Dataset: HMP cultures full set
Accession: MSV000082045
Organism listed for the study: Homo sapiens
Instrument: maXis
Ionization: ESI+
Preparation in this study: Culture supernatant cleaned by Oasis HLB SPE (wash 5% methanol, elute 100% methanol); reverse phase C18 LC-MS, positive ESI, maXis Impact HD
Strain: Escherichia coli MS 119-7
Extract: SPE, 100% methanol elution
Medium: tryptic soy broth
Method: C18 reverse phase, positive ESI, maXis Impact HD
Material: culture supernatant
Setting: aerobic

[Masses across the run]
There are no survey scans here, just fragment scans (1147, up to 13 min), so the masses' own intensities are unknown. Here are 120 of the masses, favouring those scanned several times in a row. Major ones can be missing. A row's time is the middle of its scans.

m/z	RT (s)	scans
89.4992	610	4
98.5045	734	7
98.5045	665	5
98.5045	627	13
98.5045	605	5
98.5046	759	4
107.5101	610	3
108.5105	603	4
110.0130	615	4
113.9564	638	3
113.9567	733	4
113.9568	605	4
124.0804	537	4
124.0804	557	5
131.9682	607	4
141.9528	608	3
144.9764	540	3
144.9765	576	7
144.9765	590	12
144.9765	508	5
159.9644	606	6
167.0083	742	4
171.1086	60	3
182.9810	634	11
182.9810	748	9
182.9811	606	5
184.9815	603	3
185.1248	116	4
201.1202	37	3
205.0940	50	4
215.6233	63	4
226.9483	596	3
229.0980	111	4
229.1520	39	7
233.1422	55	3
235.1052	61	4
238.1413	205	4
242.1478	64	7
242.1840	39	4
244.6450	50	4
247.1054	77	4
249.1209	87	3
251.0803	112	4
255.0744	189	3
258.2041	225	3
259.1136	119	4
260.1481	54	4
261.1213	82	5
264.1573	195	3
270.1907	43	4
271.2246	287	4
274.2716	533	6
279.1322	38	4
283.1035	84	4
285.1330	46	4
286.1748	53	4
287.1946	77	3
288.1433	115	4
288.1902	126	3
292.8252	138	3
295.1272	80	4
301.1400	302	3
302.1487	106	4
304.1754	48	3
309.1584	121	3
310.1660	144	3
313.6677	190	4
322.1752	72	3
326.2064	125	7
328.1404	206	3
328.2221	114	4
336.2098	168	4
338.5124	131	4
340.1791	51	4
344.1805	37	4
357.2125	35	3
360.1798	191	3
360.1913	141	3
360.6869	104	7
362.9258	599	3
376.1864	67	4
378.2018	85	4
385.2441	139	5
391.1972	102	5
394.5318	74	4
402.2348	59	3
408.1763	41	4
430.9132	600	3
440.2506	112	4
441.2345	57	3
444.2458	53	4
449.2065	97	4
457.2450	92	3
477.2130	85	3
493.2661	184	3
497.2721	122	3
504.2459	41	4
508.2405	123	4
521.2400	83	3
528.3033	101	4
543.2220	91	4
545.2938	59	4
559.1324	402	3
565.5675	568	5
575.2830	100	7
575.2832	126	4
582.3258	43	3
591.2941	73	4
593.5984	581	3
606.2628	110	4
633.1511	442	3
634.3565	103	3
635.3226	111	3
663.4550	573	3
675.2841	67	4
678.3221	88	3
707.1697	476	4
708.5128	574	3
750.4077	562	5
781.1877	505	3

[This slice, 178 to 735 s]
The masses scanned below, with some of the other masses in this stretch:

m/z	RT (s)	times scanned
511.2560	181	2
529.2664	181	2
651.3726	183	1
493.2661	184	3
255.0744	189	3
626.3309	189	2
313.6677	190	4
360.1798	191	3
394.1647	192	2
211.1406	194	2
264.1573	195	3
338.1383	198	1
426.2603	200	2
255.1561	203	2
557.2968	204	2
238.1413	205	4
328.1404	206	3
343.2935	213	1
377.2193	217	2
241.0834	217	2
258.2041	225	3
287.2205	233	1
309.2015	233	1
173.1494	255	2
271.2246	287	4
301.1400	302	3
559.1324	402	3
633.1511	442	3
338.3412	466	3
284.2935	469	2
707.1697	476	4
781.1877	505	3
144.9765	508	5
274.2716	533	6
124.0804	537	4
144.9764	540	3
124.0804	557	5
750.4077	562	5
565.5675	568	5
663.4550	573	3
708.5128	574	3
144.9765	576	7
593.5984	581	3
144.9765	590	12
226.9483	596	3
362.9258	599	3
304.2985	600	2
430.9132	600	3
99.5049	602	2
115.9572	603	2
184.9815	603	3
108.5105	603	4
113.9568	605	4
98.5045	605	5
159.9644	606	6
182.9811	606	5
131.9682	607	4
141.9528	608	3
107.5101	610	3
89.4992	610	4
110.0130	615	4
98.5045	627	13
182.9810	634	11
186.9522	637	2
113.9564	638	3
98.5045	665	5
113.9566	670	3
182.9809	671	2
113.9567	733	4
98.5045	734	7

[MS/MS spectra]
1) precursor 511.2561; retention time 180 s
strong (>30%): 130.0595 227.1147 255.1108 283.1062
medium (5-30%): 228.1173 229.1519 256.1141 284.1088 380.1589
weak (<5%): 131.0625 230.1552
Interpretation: C27H35N4O6+; most likely C27H34N4O6 as [M+H]+. No structure assigned. Confidence 0.96.
Assigned peaks:
  130.0595: C4H8N3O2+
  255.1108: C15H15N2O2+
  283.1062: C16H15N2O3+
  380.1589: C21H22N3O4+

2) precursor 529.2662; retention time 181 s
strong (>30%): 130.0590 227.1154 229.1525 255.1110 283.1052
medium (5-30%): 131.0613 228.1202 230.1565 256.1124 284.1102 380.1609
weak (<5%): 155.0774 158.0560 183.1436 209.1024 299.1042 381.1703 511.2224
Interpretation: Tentative composition C27H37N4O7+. This ion alone may not settle the call. Confidence 0.87.
Assigned peaks:
  227.1154: C11H17NO4+•
  229.1525: C11H21N2O3+
  255.1110: C15H15N2O2+
  283.1052: C16H15N2O3+

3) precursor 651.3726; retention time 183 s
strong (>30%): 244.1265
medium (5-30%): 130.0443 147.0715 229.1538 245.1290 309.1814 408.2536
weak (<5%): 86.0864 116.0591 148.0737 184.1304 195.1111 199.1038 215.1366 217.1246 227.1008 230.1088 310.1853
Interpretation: C31H51N6O9+; most likely C31H50N6O9 as [M+H]+. No structure assigned. Confidence 0.90.
Assigned peaks:
  229.1538: C11H21N2O3+
  244.1265: C8H16N6O3+•
  408.2536: C26H34NO3+

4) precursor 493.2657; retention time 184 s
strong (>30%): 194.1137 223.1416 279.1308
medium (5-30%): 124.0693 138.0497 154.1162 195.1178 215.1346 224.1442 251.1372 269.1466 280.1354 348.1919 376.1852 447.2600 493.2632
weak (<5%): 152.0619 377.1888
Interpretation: C24H37N4O7+; most likely C24H36N4O7 as [M+H]+. No structure assigned. Confidence 0.85.
Assigned peaks:
  194.1137: C6H16N3O4+
  251.1372: C13H19N2O3+
  348.1919: C18H26N3O4+
  376.1852: C19H26N3O5+
  447.2600: C23H35N4O5+
  493.2632: precursor

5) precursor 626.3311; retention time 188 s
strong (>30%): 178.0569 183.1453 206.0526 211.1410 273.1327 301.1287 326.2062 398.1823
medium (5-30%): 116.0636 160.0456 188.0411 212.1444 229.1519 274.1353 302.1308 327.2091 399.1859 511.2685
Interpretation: C31H44N7O7+; most likely C31H43N7O7 as [M+H]+. No structure assigned. Confidence 0.96. Likely class: Carboxylic acids and derivatives.
Assigned peaks:
  211.1410: C6H19N4O4+
  398.1823: C20H24N5O4+

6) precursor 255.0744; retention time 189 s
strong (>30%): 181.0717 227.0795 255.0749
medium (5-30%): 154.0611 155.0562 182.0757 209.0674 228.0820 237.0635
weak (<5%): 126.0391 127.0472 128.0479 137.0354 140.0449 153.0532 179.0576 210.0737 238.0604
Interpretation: C14H11N2O3+; most likely C14H10N2O3 as [M+H]+. No structure assigned.

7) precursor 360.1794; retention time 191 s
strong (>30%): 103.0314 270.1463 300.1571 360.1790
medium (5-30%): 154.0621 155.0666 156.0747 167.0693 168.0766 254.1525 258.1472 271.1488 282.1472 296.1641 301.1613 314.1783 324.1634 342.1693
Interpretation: C20H26NO5+; most likely C20H25NO5 as [M+H]+. No structure assigned. Confidence 0.84.
Assigned peaks:
  154.0621: C8H10O3+•
  167.0693: C9H11O3+
  168.0766: C9H12O3+•
  254.1525: C17H20NO+
  258.1472: C16H20NO2+
  270.1463: C17H20NO2+
  282.1472: C18H20NO2+
  296.1641: C19H22NO2+
  300.1571: C18H22NO3+
  342.1693: C20H24NO4+
  360.1790: precursor

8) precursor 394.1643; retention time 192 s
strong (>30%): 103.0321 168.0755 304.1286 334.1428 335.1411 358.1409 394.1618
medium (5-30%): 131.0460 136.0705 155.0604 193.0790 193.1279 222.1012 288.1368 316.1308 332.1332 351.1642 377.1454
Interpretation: Tentative composition C23H24NO5+. A better scan would help confirm this. Much of the strong signal is not assigned to this ion.

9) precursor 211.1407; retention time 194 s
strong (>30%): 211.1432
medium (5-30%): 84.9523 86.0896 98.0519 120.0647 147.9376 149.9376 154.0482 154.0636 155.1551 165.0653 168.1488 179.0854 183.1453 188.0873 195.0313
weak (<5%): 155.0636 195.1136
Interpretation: Mass differences fit CO to 183.1453. Low-mass fragments fit 155.1551 C9H19N2+, 120.0647 C4H10NO3+.

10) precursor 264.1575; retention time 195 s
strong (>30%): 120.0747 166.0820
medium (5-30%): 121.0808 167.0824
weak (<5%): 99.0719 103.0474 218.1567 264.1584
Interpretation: Tentative composition C15H22NO3+. A better scan would help confirm this. Much of the strong signal is not assigned to this ion.

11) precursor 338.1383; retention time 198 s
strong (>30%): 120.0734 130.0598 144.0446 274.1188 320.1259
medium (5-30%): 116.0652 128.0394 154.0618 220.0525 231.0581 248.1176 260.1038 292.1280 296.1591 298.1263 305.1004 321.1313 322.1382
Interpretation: Tentative composition C20H20NO4+. Much of the strong signal is not assigned to this ion.

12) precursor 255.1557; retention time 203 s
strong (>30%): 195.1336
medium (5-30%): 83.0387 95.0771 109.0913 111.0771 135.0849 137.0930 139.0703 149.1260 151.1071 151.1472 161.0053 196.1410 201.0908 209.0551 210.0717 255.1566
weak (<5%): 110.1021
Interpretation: Tentative composition C12H24NaO4+. Confidence 0.83.
Assigned peaks:
  111.0771: C5H12NaO+
  137.0930: C7H14NaO+
  151.1472: C11H19+
  195.1336: C10H20NaO2+
  255.1566: precursor

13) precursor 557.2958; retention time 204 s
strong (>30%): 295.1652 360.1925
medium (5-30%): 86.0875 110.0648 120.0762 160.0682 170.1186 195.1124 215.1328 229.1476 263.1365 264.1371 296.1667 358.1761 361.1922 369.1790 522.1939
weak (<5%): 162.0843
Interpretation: C29H41N4O7+; most likely C29H40N4O7 as [M+H]+. No structure assigned. Confidence 0.75.
Assigned peaks:
  120.0762: C3H10N3O2+
  195.1124: C10H15N2O2+
  263.1365: C14H19N2O3+
  295.1652: C15H23N2O4+
  358.1761: C19H24N3O4+
  369.1790: C21H25N2O4+

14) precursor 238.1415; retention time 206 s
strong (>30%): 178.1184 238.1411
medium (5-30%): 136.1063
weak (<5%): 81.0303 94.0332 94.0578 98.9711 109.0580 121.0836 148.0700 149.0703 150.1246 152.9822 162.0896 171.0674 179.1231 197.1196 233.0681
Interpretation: Tentative composition C11H21NNaO3+. A better scan would help confirm this. Confidence 0.76.
Assigned peaks:
  81.0303: C3H6NaO+
  178.1184: C9H17NNaO+
  238.1411: precursor

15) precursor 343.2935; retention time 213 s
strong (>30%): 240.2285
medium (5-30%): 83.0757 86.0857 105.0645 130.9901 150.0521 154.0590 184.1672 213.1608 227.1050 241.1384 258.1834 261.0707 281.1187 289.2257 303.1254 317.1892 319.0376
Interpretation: Tentative composition C19H39N2O3+. Much of the strong signal is not assigned to this ion.

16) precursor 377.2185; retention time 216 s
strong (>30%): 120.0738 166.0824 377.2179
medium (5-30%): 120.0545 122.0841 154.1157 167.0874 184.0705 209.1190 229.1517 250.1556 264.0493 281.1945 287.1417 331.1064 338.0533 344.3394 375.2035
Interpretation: Tentative composition C22H30N2NaO2+. This ion alone may not settle the call.

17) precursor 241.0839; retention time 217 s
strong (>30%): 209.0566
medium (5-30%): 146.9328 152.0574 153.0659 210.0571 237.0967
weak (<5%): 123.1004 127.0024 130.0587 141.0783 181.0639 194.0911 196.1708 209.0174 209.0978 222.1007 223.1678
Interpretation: The ion is C15H13O3+. A better scan would help confirm this. Much of the strong signal is not assigned to this ion.

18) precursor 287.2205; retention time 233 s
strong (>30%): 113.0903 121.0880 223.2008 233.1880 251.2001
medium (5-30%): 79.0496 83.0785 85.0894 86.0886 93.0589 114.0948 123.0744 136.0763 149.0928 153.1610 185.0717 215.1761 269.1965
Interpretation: Tentative composition C16H31O4+. Much of the strong signal is not assigned to this ion.

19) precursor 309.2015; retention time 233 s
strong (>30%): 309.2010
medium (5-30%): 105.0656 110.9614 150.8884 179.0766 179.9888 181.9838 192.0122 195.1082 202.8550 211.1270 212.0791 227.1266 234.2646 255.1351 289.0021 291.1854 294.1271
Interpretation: Tentative composition C16H30NaO4+. This ion alone may not settle the call.

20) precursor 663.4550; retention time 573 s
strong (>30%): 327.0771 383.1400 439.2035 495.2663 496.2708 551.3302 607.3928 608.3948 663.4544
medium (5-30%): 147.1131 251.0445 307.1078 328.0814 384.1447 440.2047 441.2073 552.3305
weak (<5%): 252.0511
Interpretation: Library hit: Tris(2,4-di-tert-butylphenyl)phosphate; C42H63O4P; [M+H]+; CC(C)(C)c1ccc(OP(=O)(Oc2ccc(C(C)(C)C)cc2C(C)(C)C)Oc2ccc(C(C)(C)C)cc2C(C)(C)C)c(C(C)(C)C)c1. Class: Organic phosphoric acids and derivatives.
Assigned peaks:
  383.1400: C22H24O4P+
  439.2035: C26H32O4P+
  495.2663: C30H40O4P+
  551.3302: C34H48O4P+
  552.3305: C34H49O4P+•
  607.3928: C38H56O4P+
  663.4544: precursor

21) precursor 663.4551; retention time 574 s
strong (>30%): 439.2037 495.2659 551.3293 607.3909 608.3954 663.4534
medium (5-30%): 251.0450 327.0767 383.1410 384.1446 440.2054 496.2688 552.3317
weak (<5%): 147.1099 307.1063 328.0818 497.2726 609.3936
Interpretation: Putatively Tris(2,4-di-tert-butylphenyl)phosphate (C42H63O4P, [M+H]+): CC(C)(C)c1cc(C(C)(C)C)ccc1OP(=O)(Oc1ccc(C(C)(C)C)cc1C(C)(C)C)Oc1ccc(C(C)(C)C)cc1C(C)(C)C. Compound class: Organic acids and derivatives / Organic phosphoric acids and derivatives.
Assigned peaks:
  327.0767: C18H16O4P+
  383.1410: C22H24O4P+
  439.2037: C26H32O4P+
  495.2659: C30H40O4P+
  551.3293: C34H48O4P+
  607.3909: C38H56O4P+
  663.4534: precursor

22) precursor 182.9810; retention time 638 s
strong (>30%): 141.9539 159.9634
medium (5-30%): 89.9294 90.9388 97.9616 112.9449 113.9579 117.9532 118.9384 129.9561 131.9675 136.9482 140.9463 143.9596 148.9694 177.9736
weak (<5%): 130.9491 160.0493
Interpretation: Likely inorganic or metal-containing ion. Confidence 0.80.

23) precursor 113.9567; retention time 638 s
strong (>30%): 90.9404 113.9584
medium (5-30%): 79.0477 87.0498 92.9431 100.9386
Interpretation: Likely inorganic or metal-containing ion. A better scan would help confirm this. Confidence 0.72.

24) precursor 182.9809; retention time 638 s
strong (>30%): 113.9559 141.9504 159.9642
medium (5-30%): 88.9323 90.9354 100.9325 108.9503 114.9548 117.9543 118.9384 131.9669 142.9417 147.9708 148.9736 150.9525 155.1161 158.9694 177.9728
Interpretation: Likely inorganic or metal-containing ion. Confidence 0.80.

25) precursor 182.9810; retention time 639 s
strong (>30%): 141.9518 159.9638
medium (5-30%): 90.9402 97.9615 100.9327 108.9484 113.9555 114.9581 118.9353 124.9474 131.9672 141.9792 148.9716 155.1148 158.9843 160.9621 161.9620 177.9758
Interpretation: Likely inorganic or metal-containing ion. Confidence 0.80.

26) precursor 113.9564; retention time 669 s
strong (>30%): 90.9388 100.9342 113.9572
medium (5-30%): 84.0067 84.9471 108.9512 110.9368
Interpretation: Likely inorganic or metal-containing ion. Confidence 0.80.

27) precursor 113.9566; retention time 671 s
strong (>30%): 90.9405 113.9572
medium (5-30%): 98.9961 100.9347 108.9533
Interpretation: Likely inorganic or metal-containing ion. Confidence 0.80.

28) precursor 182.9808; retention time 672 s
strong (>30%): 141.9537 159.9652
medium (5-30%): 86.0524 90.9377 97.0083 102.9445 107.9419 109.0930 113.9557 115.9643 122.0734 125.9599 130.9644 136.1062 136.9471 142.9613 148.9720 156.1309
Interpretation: Likely inorganic or metal-containing ion. A better scan would help confirm this. Confidence 0.77.

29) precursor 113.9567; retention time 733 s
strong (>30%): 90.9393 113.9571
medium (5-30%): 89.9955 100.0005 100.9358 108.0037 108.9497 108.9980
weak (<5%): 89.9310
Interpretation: Likely inorganic or metal-containing ion. Confidence 0.80.

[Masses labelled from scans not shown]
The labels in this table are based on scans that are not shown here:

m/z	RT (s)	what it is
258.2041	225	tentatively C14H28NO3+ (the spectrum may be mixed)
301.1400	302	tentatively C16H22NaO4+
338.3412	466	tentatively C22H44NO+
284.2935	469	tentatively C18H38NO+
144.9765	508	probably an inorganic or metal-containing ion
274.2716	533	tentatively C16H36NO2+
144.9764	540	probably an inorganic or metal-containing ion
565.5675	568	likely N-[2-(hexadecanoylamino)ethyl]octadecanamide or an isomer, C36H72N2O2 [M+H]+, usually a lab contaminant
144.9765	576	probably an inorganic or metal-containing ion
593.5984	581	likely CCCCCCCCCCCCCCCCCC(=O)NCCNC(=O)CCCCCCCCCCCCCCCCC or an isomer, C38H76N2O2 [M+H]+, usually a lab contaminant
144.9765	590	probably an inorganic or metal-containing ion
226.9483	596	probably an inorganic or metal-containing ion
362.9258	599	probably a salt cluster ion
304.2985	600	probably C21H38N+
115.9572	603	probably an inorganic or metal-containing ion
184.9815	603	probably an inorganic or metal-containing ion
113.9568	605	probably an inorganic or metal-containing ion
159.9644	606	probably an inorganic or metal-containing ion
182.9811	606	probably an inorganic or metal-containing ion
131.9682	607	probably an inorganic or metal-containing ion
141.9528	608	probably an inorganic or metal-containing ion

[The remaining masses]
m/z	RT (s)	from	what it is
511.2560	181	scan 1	probably C27H34N4O6 [M+H]+
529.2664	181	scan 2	tentatively C27H37N4O7+
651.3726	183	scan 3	probably C31H50N6O9 [M+H]+
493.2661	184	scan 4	probably C24H36N4O7 [M+H]+
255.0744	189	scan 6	probably C14H10N2O3 [M+H]+
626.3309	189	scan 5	probably C31H43N7O7 [M+H]+
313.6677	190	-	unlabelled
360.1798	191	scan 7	probably C20H25NO5 [M+H]+
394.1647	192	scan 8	tentatively C23H24NO5+ (the spectrum may be mixed)
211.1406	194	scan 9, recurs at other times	unlabelled (perhaps background, or a peak's tail)
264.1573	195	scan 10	tentatively C15H22NO3+ (the spectrum may be mixed)
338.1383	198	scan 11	tentatively C20H20NO4+ (the spectrum may be mixed)
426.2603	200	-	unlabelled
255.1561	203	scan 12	tentatively C12H24NaO4+
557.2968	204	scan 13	probably C29H40N4O7 [M+H]+
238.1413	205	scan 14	tentatively C11H21NNaO3+
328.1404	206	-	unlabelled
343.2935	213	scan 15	tentatively C19H39N2O3+ (the spectrum may be mixed)
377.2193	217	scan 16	tentatively C22H30N2NaO2+
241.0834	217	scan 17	probably C15H13O3+ (the spectrum may be mixed)
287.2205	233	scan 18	tentatively C16H31O4+ (the spectrum may be mixed)
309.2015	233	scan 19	tentatively C16H30NaO4+
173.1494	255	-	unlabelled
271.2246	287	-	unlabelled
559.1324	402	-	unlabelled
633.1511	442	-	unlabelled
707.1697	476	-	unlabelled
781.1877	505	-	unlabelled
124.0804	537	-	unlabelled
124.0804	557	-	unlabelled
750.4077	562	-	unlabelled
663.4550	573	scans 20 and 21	putatively Tris(2,4-di-tert-butylphenyl)phosphate, C42H63O4P [M+H]+, usually a lab contaminant
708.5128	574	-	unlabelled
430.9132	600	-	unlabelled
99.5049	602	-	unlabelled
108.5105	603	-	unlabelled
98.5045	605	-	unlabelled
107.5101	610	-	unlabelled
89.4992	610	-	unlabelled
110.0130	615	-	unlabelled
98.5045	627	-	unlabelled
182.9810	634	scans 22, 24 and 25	probably an inorganic or metal-containing ion
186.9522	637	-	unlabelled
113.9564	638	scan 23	probably an inorganic or metal-containing ion
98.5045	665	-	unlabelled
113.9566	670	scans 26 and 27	probably an inorganic or metal-containing ion
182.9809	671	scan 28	probably an inorganic or metal-containing ion
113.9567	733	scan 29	probably an inorganic or metal-containing ion
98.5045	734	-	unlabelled